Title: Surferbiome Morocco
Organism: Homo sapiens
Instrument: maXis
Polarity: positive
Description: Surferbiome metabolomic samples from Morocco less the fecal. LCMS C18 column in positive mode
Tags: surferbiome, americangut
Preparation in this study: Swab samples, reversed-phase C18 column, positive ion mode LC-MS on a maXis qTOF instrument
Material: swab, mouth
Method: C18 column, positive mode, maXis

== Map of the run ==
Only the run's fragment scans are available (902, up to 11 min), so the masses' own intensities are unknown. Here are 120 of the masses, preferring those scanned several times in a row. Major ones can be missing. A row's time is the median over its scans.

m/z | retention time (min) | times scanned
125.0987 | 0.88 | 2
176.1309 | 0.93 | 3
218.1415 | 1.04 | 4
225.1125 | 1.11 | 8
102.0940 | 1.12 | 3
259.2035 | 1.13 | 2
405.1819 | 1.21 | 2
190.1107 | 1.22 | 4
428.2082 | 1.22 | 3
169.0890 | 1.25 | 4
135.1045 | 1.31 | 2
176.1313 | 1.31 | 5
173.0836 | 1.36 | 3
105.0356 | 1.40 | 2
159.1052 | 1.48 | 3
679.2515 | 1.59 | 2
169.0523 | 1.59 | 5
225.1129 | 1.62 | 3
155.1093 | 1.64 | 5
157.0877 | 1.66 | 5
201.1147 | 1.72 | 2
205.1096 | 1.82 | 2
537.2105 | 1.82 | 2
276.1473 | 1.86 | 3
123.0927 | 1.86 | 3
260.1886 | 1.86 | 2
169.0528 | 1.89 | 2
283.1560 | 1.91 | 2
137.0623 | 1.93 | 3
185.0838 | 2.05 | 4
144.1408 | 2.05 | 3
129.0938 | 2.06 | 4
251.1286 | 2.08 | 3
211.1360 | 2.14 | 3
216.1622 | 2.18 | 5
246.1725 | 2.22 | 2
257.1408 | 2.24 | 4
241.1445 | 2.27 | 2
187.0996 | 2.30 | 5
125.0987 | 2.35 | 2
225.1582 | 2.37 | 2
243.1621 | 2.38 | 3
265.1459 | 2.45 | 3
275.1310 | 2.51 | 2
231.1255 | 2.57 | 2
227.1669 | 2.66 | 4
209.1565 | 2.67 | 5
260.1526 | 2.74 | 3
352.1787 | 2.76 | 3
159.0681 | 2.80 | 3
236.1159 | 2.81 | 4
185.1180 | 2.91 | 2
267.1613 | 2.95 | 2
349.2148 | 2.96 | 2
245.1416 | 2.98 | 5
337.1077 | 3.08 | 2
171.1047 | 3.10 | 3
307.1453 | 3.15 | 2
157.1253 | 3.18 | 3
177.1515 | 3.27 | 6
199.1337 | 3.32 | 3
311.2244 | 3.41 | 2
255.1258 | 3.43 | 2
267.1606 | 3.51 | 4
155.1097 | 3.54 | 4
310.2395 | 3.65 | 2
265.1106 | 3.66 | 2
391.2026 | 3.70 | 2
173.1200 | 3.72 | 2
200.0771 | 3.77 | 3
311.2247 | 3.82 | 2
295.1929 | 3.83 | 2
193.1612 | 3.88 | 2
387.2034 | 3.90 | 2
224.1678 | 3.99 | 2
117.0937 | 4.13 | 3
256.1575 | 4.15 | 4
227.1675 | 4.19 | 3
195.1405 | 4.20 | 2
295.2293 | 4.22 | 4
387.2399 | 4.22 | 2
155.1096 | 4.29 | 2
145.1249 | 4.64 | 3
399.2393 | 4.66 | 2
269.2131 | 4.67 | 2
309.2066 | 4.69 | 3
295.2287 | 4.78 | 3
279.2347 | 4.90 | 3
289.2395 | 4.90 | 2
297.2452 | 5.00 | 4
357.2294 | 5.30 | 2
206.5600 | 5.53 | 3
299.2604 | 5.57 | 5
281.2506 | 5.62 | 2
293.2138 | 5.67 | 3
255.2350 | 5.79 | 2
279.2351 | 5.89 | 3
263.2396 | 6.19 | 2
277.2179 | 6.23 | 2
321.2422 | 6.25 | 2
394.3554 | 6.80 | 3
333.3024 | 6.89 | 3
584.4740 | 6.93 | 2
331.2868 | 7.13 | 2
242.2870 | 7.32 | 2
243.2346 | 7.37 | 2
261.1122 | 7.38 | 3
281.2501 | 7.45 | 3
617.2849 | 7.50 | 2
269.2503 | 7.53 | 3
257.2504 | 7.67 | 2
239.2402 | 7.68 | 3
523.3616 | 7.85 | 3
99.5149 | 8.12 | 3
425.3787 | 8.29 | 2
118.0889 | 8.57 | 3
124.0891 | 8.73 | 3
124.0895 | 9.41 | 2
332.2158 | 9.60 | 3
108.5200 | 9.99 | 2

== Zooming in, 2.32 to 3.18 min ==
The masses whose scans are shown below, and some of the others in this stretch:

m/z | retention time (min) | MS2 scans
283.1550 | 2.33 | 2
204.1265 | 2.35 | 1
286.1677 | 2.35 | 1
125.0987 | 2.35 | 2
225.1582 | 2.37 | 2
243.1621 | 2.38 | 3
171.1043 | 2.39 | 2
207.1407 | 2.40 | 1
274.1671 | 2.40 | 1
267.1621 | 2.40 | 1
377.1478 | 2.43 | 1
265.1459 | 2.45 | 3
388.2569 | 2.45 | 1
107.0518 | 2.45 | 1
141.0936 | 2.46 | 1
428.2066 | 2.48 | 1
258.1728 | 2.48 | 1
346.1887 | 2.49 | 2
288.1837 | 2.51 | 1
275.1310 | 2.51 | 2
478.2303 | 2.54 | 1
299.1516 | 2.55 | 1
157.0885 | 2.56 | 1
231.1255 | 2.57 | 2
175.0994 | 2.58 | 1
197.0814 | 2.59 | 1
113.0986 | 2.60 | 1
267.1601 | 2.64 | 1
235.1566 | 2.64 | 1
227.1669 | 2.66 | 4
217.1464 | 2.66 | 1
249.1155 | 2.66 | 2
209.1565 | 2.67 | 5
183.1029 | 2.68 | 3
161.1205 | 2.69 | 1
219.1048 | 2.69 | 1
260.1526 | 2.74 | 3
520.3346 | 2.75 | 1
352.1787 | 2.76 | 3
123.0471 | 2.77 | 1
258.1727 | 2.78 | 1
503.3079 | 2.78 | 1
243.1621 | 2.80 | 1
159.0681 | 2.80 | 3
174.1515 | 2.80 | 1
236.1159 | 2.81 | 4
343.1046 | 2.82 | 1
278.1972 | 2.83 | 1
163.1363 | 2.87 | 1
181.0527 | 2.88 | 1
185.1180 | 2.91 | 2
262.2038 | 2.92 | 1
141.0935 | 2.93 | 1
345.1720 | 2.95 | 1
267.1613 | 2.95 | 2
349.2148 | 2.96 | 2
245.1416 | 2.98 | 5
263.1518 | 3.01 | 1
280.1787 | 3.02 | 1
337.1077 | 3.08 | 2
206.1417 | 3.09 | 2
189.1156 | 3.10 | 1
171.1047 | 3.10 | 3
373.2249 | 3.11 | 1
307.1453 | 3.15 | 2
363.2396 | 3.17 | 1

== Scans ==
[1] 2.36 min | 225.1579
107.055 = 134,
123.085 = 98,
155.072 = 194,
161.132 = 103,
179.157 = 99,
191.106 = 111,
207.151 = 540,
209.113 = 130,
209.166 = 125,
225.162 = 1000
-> Formula: undetermined. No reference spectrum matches.

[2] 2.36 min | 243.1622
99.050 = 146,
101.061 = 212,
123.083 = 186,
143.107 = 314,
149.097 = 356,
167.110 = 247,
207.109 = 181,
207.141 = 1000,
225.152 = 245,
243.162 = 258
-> Mass differences fit H2O to 225.152, 2 H2O to 207.141. Ion C13H23O4+, likely [M+H]+ of C13H22O4; structure open. This scan alone may not settle the call.

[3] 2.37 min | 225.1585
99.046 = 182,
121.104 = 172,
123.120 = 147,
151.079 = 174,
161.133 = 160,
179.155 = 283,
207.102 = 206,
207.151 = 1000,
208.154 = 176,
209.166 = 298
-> Formula: undetermined. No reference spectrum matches.

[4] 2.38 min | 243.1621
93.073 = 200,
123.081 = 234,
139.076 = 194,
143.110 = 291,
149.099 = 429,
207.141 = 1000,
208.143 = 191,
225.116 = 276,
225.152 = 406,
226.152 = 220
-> Mass differences fit H2O to 225.152, 2 H2O to 207.141. Ion formula probably C13H23O4+.

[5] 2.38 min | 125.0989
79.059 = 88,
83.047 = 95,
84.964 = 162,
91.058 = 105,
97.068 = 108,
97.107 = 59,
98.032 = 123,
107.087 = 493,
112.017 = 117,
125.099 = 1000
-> Mass differences fit C2H4 to 97.068. Small ions: 107.087 C8H11+. Formula: undetermined. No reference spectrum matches.

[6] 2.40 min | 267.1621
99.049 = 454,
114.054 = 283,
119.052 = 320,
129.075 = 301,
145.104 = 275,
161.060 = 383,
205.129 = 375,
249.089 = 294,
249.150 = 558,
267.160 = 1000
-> Ion formula probably C15H23O4+.

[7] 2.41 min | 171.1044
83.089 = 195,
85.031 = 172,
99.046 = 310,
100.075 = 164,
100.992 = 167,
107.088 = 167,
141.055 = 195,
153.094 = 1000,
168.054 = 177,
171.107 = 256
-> Mass differences fit H2O to 153.094, CH2O2 + H2O to 107.088. Composition C9H15O3+; not identified further. This scan alone may not settle the call.

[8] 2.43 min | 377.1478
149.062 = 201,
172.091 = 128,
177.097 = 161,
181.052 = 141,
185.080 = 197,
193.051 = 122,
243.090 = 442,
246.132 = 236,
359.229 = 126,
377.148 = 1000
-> Tentatively Riboflavin, Cc1cc2nc3c(=O)[nH]c(=O)nc-3n(CC(O)C(O)C(O)CO)c2cc1C (C17H20N4O6, [M+H]+).

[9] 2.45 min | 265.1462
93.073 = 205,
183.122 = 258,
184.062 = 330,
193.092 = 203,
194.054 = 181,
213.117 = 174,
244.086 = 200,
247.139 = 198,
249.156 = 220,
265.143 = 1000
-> Elutes with scan 2, and together they fit one molecule, C13H22O4, as [M+H]+ there and [M+Na]+ here. Without that clue: Ion formula probably C15H21O4+. This scan alone may not settle the call. Much of the strong signal is not assigned to this ion.

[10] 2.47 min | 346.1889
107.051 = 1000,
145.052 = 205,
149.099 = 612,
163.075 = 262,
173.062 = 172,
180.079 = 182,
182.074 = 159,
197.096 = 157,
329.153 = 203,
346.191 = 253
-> Formula: undetermined. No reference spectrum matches.

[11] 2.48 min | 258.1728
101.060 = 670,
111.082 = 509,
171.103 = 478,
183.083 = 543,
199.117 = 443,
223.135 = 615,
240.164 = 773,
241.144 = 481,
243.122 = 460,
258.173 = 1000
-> Mass differences fit H2O to 240.164, H2O + NH3 to 223.135. Ion formula probably C13H24NO4+. The call may need more than this one scan.

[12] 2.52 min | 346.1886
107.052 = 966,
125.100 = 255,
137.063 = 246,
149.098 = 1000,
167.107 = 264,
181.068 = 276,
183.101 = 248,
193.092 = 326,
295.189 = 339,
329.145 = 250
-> Ion formula probably C16H28NO7+. Another ion of the same compound would help confirm this.

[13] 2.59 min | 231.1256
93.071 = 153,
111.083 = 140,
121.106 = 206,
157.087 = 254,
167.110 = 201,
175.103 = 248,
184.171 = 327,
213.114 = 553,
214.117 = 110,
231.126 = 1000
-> Mass differences fit H2O to 213.114, CH2O2 + H2O to 167.110. Assigned ions: 213.114 C11H17O4+, 157.087 C8H13O3+. Ion formula probably C11H19O5+.

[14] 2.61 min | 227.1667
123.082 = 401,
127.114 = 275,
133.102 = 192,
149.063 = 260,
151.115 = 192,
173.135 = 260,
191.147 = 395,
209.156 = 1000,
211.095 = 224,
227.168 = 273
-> Mass differences fit H2O to 209.156, 2 H2O to 191.147, 3 H2O to 173.135. Assigned ions: 209.156 C13H21O2+, 191.147 C13H19O+, 127.114 C8H15O+, 123.082 C8H11O+. Ion formula probably C13H23O3+.

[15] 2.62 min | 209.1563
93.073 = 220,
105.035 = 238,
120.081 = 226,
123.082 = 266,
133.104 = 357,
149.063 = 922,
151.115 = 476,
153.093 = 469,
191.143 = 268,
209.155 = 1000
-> Mass differences fit C4H8 to 153.093. Small ions: 151.115 C10H15O+. Formula: undetermined. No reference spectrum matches.

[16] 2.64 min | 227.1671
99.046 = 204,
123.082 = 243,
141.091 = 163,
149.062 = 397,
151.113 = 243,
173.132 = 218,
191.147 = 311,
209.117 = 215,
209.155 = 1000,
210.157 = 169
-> Mass differences fit 2 H2O to 191.147. Ion formula probably C13H23O3+.

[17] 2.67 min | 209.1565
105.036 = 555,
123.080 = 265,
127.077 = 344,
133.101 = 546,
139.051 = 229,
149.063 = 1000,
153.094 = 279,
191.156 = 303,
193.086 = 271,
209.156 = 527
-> Mass differences fit C4H8 to 153.094. Ion formula probably C13H21O2+. This scan alone may not settle the call. Much of the strong signal is not assigned to this ion.

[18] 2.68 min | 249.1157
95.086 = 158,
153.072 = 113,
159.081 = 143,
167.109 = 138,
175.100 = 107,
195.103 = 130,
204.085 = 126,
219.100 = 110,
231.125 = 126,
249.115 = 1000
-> Ion formula probably C14H17O4+. This scan alone may not settle the call.

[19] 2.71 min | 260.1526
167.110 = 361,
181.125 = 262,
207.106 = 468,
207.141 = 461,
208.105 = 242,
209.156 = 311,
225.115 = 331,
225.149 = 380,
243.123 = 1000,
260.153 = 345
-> Mass differences fit H2O + NH3 to 225.115. Ion formula probably C12H22NO5+. This scan alone may not settle the call.

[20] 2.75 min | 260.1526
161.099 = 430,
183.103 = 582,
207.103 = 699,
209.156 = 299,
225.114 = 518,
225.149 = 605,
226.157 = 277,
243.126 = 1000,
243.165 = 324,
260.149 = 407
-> Mass differences fit NH3 to 243.126, H2O + NH3 to 225.114. Assigned product ions: 243.126 C12H19O5+, 225.114 C12H17O4+, 207.103 C12H15O3+, 183.103 C10H15O3+. Ion formula probably C12H22NO5+.

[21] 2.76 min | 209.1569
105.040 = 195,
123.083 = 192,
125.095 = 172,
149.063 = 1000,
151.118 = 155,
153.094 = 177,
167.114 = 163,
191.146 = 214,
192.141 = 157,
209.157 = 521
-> Mass differences fit H2O to 191.146, C4H8 to 153.094. Composition C13H21O2+; not identified further. This scan alone may not settle the call. Much of the strong signal is not assigned to this ion.

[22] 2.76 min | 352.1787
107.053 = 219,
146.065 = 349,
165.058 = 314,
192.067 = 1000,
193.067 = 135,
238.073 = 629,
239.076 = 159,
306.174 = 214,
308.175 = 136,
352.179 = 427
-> Mass differences fit CH2O2 to 306.174. Formula: undetermined. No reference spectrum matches.

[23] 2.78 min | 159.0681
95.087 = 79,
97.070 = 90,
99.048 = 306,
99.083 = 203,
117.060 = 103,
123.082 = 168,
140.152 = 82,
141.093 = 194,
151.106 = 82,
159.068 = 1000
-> Mass differences fit C2H4O2 to 99.048. Small ions: 99.083 C6H11O+, 95.087 C7H11+. Formula: undetermined. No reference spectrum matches.

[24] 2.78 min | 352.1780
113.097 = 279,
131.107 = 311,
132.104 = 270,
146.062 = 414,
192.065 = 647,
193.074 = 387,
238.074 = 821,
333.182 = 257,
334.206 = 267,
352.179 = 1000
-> Candidate ion formulas, none certain: C18H26NO6+ 0.61. If right, neutral C18H25NO6, [M+H]+. If C18H26NO6+: assigned product ions: 238.074 C11H12NO5+, 192.065 C10H10NO3+. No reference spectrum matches.

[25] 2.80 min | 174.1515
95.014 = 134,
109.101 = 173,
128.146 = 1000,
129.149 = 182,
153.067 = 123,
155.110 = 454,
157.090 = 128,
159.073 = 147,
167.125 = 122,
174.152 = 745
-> Mass differences fit CH2O2 to 128.146. Ion formula probably C9H20NO2+.

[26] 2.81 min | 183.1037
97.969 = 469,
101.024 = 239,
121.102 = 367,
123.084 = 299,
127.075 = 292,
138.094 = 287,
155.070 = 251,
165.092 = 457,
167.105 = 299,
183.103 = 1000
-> Mass differences fit H2O to 165.092. Peaks explained: 165.092 C10H13O2+, 121.102 C9H13+. Ion formula probably C10H15O3+.

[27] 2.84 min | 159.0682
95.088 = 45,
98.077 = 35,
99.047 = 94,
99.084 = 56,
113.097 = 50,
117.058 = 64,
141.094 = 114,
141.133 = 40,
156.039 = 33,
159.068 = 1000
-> Mass differences fit C2H2O to 117.058, C2H4O2 to 99.047. Formula: undetermined. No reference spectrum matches.

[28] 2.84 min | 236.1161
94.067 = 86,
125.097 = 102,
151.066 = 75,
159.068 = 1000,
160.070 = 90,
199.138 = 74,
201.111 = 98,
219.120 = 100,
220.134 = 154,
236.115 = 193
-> Small ions: 94.067 C6H8N+. Formula: undetermined. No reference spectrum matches.

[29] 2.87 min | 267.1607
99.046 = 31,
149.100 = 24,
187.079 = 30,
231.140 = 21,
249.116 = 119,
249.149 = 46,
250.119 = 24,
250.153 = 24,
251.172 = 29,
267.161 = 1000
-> Mass differences fit H2O to 249.149, 2 H2O to 231.140. Fragments: 249.149 C15H21O3+, 231.140 C15H19O2+, 187.079 C12H11O2+, 99.046 C5H7O2+. Ion formula probably C15H23O4+.

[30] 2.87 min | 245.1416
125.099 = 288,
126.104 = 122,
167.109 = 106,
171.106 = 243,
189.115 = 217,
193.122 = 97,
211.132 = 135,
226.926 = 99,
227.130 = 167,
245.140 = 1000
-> Mass differences fit H2O to 227.130. Ion formula probably C12H21O5+. This scan alone may not settle the call.

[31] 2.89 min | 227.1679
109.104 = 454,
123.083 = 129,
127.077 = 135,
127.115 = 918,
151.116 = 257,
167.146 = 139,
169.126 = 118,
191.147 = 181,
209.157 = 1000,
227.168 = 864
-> Mass differences fit H2O to 209.157, 2 H2O to 191.147, C2H4O2 to 167.146. Composition C13H23O3+; not identified further. This scan alone may not settle the call.

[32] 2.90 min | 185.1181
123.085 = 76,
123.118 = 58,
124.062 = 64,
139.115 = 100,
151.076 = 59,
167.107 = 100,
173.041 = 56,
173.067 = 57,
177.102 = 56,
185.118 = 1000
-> Mass differences fit H2O to 167.107. Ion formula probably C10H17O3+.

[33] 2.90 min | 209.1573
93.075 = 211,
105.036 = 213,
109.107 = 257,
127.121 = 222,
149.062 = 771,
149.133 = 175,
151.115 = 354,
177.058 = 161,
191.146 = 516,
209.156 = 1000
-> Mass differences fit H2O to 191.146. Ion formula probably C13H21O2+. This scan alone may not settle the call.

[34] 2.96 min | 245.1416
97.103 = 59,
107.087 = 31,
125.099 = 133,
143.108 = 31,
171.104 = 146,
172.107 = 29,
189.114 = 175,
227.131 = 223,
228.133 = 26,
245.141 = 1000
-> Mass differences fit H2O to 227.131. Composition C12H21O5+; not identified further.

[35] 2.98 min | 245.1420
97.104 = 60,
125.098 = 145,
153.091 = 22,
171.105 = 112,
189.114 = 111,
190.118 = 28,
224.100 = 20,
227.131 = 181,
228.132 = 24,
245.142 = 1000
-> Mass differences fit H2O to 227.131. Fragment formulas: 227.131 C12H19O4+, 171.105 C9H15O3+, 125.098 C8H13O+. Composition C12H21O5+; not identified further.

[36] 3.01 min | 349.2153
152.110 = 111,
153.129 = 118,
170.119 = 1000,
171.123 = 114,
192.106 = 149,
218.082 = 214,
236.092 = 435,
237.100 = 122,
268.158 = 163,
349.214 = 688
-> Assigned product ions: 236.092 C12H14NO4+, 218.082 C12H12NO3+, 170.119 C9H16NO2+. Ion formula probably C19H29N2O4+.

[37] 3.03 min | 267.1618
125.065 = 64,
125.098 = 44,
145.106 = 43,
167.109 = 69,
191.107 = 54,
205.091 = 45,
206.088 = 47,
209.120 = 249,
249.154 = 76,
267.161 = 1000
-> Mass differences fit H2O to 249.154. Assigned ions: 209.120 C12H17O3+, 191.107 C12H15O2+, 167.109 C10H15O2+. Ion formula probably C15H23O4+.
Structure candidates for C15H22O4 [M+H]+, most likely first: CC1=COC2OC3(C)CCC4C(C)CCC1C24OO3 (0.38) | C=C(C)C1CC2OC2(C)C(=O)C12COC(C)(C)OC2 (0.05) | other (0.57)

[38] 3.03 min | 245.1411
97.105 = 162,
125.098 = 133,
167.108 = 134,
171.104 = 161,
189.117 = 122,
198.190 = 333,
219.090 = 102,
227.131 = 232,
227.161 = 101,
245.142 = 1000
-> Mass differences fit H2O to 227.131. Ion formula probably C12H21O5+. This scan alone may not settle the call.

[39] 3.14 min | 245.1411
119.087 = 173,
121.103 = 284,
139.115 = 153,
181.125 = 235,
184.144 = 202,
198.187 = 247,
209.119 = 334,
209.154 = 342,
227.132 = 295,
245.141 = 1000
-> Mass differences fit H2O to 227.132, 2 H2O to 209.119, CH2O2 + H2O to 181.125. Composition C12H21O5+; not identified further. This scan alone may not settle the call.

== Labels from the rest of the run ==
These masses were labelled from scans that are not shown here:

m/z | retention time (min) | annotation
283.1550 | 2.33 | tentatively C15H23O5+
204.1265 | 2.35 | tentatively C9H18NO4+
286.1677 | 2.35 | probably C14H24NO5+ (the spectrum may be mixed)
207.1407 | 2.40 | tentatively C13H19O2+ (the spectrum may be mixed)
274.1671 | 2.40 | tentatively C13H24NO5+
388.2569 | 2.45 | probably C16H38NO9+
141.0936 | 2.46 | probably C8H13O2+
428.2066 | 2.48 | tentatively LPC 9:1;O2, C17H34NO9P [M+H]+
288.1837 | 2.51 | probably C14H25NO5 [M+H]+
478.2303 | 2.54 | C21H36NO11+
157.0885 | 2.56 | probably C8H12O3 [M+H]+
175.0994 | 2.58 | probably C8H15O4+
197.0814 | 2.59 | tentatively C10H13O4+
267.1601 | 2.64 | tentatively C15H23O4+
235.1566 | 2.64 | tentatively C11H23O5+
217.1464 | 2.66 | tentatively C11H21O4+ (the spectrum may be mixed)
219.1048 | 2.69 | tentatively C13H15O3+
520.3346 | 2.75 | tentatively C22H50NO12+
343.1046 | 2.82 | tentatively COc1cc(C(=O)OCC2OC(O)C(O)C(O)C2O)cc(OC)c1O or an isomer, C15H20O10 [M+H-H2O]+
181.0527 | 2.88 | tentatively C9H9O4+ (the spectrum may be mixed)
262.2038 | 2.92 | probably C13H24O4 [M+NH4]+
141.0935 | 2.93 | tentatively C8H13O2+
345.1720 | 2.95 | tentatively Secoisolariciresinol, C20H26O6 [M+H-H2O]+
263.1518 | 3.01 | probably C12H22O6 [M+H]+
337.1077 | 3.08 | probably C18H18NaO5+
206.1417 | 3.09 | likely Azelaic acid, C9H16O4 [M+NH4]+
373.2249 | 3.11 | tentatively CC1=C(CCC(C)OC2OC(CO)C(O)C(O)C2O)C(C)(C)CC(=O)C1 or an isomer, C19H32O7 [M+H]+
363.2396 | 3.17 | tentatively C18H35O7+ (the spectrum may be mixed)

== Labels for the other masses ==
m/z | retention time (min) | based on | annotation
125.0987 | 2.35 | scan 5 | unassigned
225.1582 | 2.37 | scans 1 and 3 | unassigned
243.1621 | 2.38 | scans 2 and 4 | probably C13H22O4 [M+H]+
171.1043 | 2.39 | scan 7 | probably C9H15O3+
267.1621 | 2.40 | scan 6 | tentatively C15H23O4+
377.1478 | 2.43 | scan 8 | tentatively Riboflavin, C17H20N4O6 [M+H]+
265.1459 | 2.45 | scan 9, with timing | tentatively C15H21O4+ (the spectrum may be mixed), though it may just be [M+Na]+ of the molecule that gives 243.1621 (C13H22O4)
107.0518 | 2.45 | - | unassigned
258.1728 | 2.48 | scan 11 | tentatively C13H24NO4+
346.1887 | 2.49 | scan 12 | tentatively C16H28NO7+
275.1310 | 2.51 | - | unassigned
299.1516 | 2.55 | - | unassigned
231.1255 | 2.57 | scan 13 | tentatively C11H19O5+
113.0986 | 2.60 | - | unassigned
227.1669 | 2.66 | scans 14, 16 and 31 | tentatively C13H23O3+
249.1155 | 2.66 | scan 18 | tentatively C14H17O4+
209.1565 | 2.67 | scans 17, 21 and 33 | tentatively C13H21O2+ (the spectrum may be mixed)
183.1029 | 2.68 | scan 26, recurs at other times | tentatively C10H15O3+ (perhaps background, or a peak's tail)
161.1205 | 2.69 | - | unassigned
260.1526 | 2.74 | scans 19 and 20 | tentatively C12H22NO5+
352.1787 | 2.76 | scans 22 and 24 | unassigned
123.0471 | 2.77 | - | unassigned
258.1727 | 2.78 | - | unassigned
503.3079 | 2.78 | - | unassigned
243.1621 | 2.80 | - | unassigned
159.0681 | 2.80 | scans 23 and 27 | unassigned
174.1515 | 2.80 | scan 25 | tentatively C9H20NO2+
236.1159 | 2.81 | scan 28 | unassigned
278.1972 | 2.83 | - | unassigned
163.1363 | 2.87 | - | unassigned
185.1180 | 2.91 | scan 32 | tentatively C10H17O3+
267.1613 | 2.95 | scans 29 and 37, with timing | tentatively C15H23O4+, though it may just be [M+Na]+ of the molecule that gives 262.2038 (C13H24O4)
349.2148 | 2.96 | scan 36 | tentatively C19H29N2O4+
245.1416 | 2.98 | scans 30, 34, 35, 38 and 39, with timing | probably [M+H-H2O]+ of the molecule that gives 263.1518 (C12H22O6)
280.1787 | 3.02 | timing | probably [M+NH4]+ of the molecule that gives 263.1518 (C12H22O6)
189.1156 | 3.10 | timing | probably [M+H]+ of the molecule that gives 206.1417 (likely Azelaic acid)
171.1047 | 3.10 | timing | probably [M+H-H2O]+ of the molecule that gives 206.1417 (likely Azelaic acid)
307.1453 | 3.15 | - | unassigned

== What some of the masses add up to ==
- At 3.01 min, 3 masses probably come from one molecule, C12H22O6: 263.1518 [M+H]+, 280.1787 [M+NH4]+ and 245.1416 [M+H-H2O]+.
- At 3.09 min, 3 masses probably come from one molecule, likely Azelaic acid (C9H16O4): 206.1417 [M+NH4]+, 189.1156 [M+H]+ and 171.1047 [M+H-H2O]+.